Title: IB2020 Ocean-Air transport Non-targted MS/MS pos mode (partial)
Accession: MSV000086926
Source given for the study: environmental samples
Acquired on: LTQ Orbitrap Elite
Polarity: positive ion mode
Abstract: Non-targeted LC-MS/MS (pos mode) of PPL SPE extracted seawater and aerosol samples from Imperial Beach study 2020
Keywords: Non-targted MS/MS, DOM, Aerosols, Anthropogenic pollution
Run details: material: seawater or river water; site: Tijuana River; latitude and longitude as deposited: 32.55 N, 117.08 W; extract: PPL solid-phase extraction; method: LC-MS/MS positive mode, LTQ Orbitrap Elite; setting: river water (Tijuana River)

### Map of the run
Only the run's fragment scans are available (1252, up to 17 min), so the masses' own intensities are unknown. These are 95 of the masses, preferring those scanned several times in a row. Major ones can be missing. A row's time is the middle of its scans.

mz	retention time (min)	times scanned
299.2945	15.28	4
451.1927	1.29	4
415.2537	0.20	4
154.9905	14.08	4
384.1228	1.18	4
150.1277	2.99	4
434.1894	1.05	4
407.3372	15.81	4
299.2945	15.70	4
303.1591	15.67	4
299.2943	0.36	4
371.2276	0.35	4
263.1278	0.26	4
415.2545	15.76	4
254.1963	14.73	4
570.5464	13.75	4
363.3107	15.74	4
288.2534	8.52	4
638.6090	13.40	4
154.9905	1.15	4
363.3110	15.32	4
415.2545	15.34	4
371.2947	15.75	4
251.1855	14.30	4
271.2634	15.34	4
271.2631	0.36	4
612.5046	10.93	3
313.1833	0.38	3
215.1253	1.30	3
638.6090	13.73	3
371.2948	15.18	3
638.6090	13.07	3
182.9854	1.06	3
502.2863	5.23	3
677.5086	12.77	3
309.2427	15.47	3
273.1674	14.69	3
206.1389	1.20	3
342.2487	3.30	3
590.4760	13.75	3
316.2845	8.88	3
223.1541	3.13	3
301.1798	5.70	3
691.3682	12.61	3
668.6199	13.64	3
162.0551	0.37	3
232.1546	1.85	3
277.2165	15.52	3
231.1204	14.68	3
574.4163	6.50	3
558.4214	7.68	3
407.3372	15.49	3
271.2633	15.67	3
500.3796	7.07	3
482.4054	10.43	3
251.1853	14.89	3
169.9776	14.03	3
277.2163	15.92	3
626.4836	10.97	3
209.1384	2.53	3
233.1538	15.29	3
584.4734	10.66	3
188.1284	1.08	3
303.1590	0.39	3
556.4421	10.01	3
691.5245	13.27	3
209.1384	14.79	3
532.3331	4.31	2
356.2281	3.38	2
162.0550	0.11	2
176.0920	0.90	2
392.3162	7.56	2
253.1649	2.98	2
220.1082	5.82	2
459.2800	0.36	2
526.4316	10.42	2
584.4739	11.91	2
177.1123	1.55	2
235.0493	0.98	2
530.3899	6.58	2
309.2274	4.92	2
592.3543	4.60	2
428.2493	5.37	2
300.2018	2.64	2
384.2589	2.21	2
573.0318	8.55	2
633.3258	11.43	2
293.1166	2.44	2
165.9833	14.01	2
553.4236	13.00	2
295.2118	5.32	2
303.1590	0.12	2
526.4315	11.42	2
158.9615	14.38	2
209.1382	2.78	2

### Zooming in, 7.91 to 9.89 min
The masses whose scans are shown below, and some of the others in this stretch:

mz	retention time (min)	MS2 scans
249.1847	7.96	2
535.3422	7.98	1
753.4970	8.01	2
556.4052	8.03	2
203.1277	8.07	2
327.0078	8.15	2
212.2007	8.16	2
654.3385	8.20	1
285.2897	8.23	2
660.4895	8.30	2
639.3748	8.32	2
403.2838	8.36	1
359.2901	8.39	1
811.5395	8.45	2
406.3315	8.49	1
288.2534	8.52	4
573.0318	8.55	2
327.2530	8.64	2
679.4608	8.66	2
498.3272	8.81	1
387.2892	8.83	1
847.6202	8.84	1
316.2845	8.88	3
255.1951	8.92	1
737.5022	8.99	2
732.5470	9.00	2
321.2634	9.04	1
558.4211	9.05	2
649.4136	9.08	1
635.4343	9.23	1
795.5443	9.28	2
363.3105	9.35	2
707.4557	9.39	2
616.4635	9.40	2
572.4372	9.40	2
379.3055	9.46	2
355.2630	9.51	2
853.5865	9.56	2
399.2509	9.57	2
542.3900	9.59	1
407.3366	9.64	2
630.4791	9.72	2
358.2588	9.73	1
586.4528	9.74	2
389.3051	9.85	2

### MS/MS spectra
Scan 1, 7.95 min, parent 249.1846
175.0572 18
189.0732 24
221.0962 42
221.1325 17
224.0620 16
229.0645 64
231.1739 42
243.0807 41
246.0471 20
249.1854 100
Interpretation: Composition C16H25O2+; not identified further. A better scan would help confirm this.

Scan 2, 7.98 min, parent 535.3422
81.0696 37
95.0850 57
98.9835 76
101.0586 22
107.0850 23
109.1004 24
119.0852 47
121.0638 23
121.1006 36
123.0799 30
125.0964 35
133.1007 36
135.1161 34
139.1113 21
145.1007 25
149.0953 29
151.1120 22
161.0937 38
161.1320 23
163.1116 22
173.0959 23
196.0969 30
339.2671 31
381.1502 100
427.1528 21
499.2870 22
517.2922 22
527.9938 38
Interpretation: Low-mass fragments fit 161.1320 C12H17+, 149.0953 C10H13O+, 145.1007 C11H13+, 139.1113 C9H15O+, 135.1161 C10H15+, 123.0799 C8H11O+, 121.1006 C9H13+, 121.0638 C8H9O+, 119.0852 C9H11+, 109.1004 C8H13+, 107.0850 C8H11+, 95.0850 C7H11+, 81.0696 C6H9+. No confident formula. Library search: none.

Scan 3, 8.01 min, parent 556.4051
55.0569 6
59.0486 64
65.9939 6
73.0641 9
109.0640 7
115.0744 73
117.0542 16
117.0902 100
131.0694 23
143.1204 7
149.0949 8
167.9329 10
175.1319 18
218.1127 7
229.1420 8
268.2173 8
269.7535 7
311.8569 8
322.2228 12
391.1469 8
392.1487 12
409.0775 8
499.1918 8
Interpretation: Likely formula C27H54O10 ([M+NH4]+, ion C27H58NO10+). A better scan would help confirm this. (p = 0.87).
Peaks:
- m/z 229.1420 C12H21O4+
- m/z 175.1319 C9H19O3+
- m/z 149.0949 C10H13O+
- m/z 131.0694 C6H11O3+
- m/z 117.0902 C6H13O2+
- m/z 117.0542 C5H9O3+
- m/z 115.0744 C6H11O2+
- m/z 109.0640 C7H9O+
- m/z 73.0641 C4H9O+
- m/z 59.0486 C3H7O+

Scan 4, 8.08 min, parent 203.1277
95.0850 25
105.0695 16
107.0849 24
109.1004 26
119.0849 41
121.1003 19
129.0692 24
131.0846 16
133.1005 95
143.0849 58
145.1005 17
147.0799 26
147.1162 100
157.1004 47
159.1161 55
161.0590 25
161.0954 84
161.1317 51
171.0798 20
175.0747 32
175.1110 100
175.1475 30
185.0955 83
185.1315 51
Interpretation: Tentative composition C10H19O4+. Possibly formed in the source.

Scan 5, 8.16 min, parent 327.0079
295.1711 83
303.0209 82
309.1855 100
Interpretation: Composition C9H19Cl3O4P+; not identified further. A better scan would help confirm this.

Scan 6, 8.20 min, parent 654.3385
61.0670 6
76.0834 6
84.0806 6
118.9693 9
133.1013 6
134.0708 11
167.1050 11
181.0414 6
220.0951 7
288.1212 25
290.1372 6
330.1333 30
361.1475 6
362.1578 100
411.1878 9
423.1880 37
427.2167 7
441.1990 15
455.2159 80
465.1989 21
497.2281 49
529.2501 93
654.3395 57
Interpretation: Low-mass fragments fit 134.0708 C7H8N3+, 84.0806 C5H10N+. No confident formula. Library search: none.

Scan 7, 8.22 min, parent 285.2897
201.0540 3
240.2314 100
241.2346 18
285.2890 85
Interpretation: Likely formula C17H36N2O ([M+H]+, ion C17H37N2O+). (p = 0.83).
Structure candidates for C17H36N2O [M+H]+, most likely first:
- N-[3-(Dimethylamino)propyl]dodecanamide, CCCCCCCCCCCC(=O)NCCCN(C)C 0.29
- N-[2-(dimethylamino)ethyl]tridecanamide, CCCCCCCCCCCCC(=O)NCCN(C)C 0.06
- N-[3-(ethylamino)propyl]dodecanamide, CCCCCCCCCCCC(=O)NCCCNCC 0.05
- something else 0.60
Peaks:
- m/z 285.2890 precursor
- m/z 240.2314 C15H30NO+ (loss of C2H7N)

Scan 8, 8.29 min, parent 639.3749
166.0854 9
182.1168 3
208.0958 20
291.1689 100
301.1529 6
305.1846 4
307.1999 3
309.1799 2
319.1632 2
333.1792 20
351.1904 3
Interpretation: Tentative formulas, best first: C35H51N4O7+ 0.23. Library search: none.

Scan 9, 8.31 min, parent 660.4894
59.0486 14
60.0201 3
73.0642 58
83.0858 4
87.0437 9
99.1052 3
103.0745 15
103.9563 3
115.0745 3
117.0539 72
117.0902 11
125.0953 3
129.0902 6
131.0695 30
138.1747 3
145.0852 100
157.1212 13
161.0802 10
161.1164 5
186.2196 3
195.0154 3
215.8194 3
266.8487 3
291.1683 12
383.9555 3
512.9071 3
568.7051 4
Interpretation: Likely formula C32H66O12 ([M+NH4]+, ion C32H70NO12+). (p = 0.82).
Peaks:
- m/z 161.1164 C8H17O3+
- m/z 161.0802 C7H13O4+
- m/z 157.1212 C9H17O2+
- m/z 145.0852 C7H13O3+
- m/z 131.0695 C6H11O3+
- m/z 129.0902 C7H13O2+
- m/z 117.0902 C6H13O2+
- m/z 117.0539 C5H9O3+
- m/z 103.0745 C5H11O2+
- m/z 87.0437 C4H7O2+
- m/z 83.0858 C6H11+
- m/z 73.0642 C4H9O+
- m/z 59.0486 C3H7O+

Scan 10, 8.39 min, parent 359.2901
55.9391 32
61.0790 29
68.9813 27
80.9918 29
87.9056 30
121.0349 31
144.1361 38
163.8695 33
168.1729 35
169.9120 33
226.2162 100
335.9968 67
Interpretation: Tentative composition C19H39N2O4+. A better scan would help confirm this.

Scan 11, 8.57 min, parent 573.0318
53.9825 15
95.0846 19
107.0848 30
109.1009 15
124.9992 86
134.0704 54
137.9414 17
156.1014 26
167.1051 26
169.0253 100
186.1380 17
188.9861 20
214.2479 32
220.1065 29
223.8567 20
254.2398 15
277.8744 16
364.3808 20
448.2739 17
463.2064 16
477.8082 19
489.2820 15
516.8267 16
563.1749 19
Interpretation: Low-mass fragments fit 156.1014 C8H14NO2+, 134.0704 C7H8N3+, 109.1009 C8H13+, 107.0848 C8H11+, 95.0846 C7H11+. No confident formula. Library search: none.

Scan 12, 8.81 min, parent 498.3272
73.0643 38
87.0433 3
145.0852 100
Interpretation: Likely formula C23H44O10 ([M+NH4]+, ion C23H48NO10+). (p = 0.91).
Peaks:
- m/z 145.0852 C7H13O3+
- m/z 73.0643 C4H9O+

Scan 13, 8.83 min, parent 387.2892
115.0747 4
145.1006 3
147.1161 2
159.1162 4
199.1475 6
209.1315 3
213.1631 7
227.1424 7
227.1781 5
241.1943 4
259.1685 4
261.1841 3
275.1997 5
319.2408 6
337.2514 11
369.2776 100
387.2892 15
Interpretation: Composition C25H39O3+; not identified further. (p = 1.00). Likely class: Steroids and steroid derivatives.
Peaks:
- m/z 387.2892 precursor
- m/z 369.2776 C25H37O2+ (loss of H2O)
- m/z 337.2514 C24H33O+
- m/z 319.2408 C24H31+
- m/z 275.1997 C18H27O2+ (loss of C7H12O)
- m/z 227.1781 C17H23+ (loss of C8H16O3)
- m/z 227.1424 C16H19O+ (loss of C9H20O2)
- m/z 213.1631 C16H21+ (loss of C9H18O3)
- m/z 199.1475 C15H19+ (loss of C10H20O3)
- m/z 159.1162 C12H15+

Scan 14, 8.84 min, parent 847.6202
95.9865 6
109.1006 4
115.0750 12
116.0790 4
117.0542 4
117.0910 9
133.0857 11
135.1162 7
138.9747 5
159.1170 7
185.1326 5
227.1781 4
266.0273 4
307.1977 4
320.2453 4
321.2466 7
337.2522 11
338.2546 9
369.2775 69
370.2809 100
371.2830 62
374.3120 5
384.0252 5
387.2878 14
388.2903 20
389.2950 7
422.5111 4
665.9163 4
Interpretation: Tentative composition C50H85O10+. What was isolated is the M+2 isotope of that ion.

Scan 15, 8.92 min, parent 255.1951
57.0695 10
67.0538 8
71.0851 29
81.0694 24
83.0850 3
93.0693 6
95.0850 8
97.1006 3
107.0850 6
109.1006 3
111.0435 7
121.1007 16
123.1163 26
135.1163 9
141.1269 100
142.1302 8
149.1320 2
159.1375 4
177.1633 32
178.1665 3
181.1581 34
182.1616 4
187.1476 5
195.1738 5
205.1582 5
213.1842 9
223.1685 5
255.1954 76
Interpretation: Composition C15H27O3+; not identified further. (p = 1.00).
Peaks:
- m/z 255.1954 precursor
- m/z 223.1685 C14H23O2+ (loss of CH4O)
- m/z 213.1842 C13H25O2+ (loss of C2H2O)
- m/z 205.1582 C14H21O+
- m/z 195.1738 C13H23O+ (loss of C2H4O2)
- m/z 187.1476 C14H19+
- m/z 181.1581 C12H21O+ (loss of C3H6O2)
- m/z 177.1633 C13H21+ (loss of C2H6O3)
- m/z 141.1269 C9H17O+ (loss of C6H10O2)
- m/z 135.1163 C10H15+ (loss of C5H12O3)
- m/z 123.1163 C9H15+ (loss of C6H12O3)
- m/z 121.1007 C9H13+ (loss of C6H14O3)
- m/z 111.0435 C6H7O2+ (loss of C9H20O)
- m/z 107.0850 C8H11+ (loss of C7H16O3)
- m/z 95.0850 C7H11+ (loss of C8H16O3)
- m/z 93.0693 C7H9+ (loss of C8H18O3)
- m/z 81.0694 C6H9+ (loss of C9H18O3)
- m/z 71.0851 C5H11+ (loss of C10H16O3)
- m/z 67.0538 C5H7+ (loss of C10H20O3)
- m/z 57.0695 C4H9+ (loss of C11H18O3)

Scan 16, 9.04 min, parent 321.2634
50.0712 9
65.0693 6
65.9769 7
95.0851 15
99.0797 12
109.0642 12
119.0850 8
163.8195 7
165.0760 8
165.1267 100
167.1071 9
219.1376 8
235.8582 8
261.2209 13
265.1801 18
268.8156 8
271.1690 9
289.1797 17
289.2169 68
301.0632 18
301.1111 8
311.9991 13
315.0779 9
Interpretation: Composition C17H37O5+; not identified further. A better scan would help confirm this.

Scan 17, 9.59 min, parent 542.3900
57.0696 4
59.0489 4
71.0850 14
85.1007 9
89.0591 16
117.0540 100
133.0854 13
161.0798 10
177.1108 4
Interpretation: Likely formula C26H52O10 ([M+NH4]+, ion C26H56NO10+). (p = 0.98).
Structure candidates for C26H52O10 [M+NH4]+, most likely first:
- CCCCCCCCCOCCOCCOCCOCCOCCOCCOCCOCC(=O)OC (in silico) 0.22
- something else 0.78
Peaks:
- m/z 177.1108 C8H17O4+
- m/z 161.0798 C7H13O4+
- m/z 117.0540 C5H9O3+
- m/z 89.0591 C4H9O2+
- m/z 85.1007 C6H13+
- m/z 71.0850 C5H11+
- m/z 59.0489 C3H7O+
- m/z 57.0696 C4H9+

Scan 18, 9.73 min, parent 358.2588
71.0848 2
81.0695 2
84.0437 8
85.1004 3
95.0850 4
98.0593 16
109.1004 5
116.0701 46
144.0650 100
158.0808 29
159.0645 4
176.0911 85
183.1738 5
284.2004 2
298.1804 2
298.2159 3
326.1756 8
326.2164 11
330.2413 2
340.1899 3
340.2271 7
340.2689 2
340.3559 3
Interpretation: Likely formula C19H35NO5 ([M+H]+, ion C19H36NO5+). (p = 0.96). Likely class: Carboxylic acids and derivatives.
Peaks:
- m/z 183.1738 C12H23O+ (loss of C7H13NO4)
- m/z 176.0911 C7H14NO4+ (loss of C12H22O)
- m/z 159.0645 C7H11O4+ (loss of C12H25NO)
- m/z 158.0808 C7H12NO3+
- m/z 144.0650 C6H10NO3+
- m/z 116.0701 C5H10NO2+
- m/z 109.1004 C8H13+
- m/z 98.0593 C5H8NO+
- m/z 95.0850 C7H11+
- m/z 84.0437 C4H6NO+

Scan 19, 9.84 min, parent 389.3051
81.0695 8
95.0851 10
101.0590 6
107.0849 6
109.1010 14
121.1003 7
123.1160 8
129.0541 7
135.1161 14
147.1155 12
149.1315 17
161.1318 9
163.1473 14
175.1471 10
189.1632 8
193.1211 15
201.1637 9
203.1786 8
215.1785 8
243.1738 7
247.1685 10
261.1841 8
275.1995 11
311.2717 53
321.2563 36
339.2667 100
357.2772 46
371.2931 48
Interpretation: Composition C25H41O3+; not identified further. (p = 1.00). Likely class: Steroids and steroid derivatives.
Peaks:
- m/z 371.2931 C25H39O2+ (loss of H2O)
- m/z 357.2772 C24H37O2+ (loss of CH4O)
- m/z 339.2667 C24H35O+
- m/z 321.2563 C24H33+
- m/z 311.2717 C23H35+ (loss of C2H6O3)
- m/z 275.1995 C18H27O2+ (loss of C7H14O)
- m/z 261.1841 C17H25O2+ (loss of C8H16O)
- m/z 247.1685 C16H23O2+ (loss of C9H18O)
- m/z 243.1738 C17H23O+ (loss of C8H18O2)
- m/z 215.1785 C16H23+ (loss of C9H18O3)
- m/z 203.1786 C15H23+ (loss of C10H18O3)
- m/z 201.1637 C15H21+ (loss of C10H20O3)
- m/z 193.1211 C12H17O2+ (loss of C13H24O)
- m/z 189.1632 C14H21+
- m/z 175.1471 C13H19+
- m/z 163.1473 C12H19+
- m/z 161.1318 C12H17+
- m/z 149.1315 C11H17+
- m/z 147.1155 C11H15+
- m/z 135.1161 C10H15+
- m/z 129.0541 C6H9O3+
- m/z 123.1160 C9H15+
- m/z 121.1003 C9H13+
- m/z 109.1010 C8H13+
- m/z 107.0849 C8H11+
- m/z 101.0590 C5H9O2+
- m/z 95.0851 C7H11+
- m/z 81.0695 C6H9+

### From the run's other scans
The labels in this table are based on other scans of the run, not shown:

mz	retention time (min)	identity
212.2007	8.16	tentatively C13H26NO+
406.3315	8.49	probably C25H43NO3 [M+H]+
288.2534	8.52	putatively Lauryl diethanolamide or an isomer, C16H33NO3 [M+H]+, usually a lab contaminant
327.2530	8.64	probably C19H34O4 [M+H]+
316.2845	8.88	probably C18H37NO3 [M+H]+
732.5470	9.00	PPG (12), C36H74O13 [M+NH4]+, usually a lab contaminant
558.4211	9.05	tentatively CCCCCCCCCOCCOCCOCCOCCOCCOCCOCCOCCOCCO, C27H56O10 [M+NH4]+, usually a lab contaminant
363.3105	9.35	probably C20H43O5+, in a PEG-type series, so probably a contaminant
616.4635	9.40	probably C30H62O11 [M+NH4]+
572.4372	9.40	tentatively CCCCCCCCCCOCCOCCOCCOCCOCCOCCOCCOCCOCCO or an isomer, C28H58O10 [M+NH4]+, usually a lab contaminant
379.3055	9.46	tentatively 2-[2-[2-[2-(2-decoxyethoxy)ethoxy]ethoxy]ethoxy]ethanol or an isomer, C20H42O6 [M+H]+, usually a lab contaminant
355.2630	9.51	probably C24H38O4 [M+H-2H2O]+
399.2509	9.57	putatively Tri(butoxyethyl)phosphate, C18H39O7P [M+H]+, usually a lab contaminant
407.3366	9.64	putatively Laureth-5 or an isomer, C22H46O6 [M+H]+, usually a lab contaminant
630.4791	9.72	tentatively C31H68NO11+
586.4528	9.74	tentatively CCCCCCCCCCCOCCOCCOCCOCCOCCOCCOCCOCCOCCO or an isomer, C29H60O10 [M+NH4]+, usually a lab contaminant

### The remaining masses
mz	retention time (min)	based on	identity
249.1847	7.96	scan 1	probably C16H25O2+
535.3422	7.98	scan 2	unassigned
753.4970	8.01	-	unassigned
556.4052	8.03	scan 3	probably C27H54O10 [M+NH4]+
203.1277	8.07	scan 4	tentatively C10H19O4+
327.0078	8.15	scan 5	probably C9H19Cl3O4P+
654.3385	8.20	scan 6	unassigned
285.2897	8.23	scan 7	probably C17H36N2O [M+H]+
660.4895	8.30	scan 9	probably C32H66O12 [M+NH4]+
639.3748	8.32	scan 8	unassigned
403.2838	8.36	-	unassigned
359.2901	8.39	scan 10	tentatively C19H39N2O4+
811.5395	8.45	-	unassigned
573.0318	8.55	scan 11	unassigned
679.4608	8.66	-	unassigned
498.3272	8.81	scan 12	probably C23H44O10 [M+NH4]+
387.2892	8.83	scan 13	C25H39O3+
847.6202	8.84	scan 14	perhaps an isotope peak of C50H85O10+
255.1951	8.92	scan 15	C15H27O3+
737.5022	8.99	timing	probably [M+Na]+ of the molecule that gives 732.5470 (PPG (12)), usually a lab contaminant
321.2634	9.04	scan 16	probably C17H37O5+
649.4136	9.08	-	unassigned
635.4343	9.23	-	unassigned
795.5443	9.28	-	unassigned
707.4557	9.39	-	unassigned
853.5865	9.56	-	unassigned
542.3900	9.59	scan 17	probably C26H52O10 [M+NH4]+
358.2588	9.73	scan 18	probably C19H35NO5 [M+H]+
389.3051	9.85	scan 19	C25H41O3+

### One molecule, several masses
- At 9.00 min, 2 masses probably come from one molecule, PPG (12) (C36H74O13), usually a lab contaminant: 732.5470 [M+NH4]+ and 737.5022 [M+Na]+.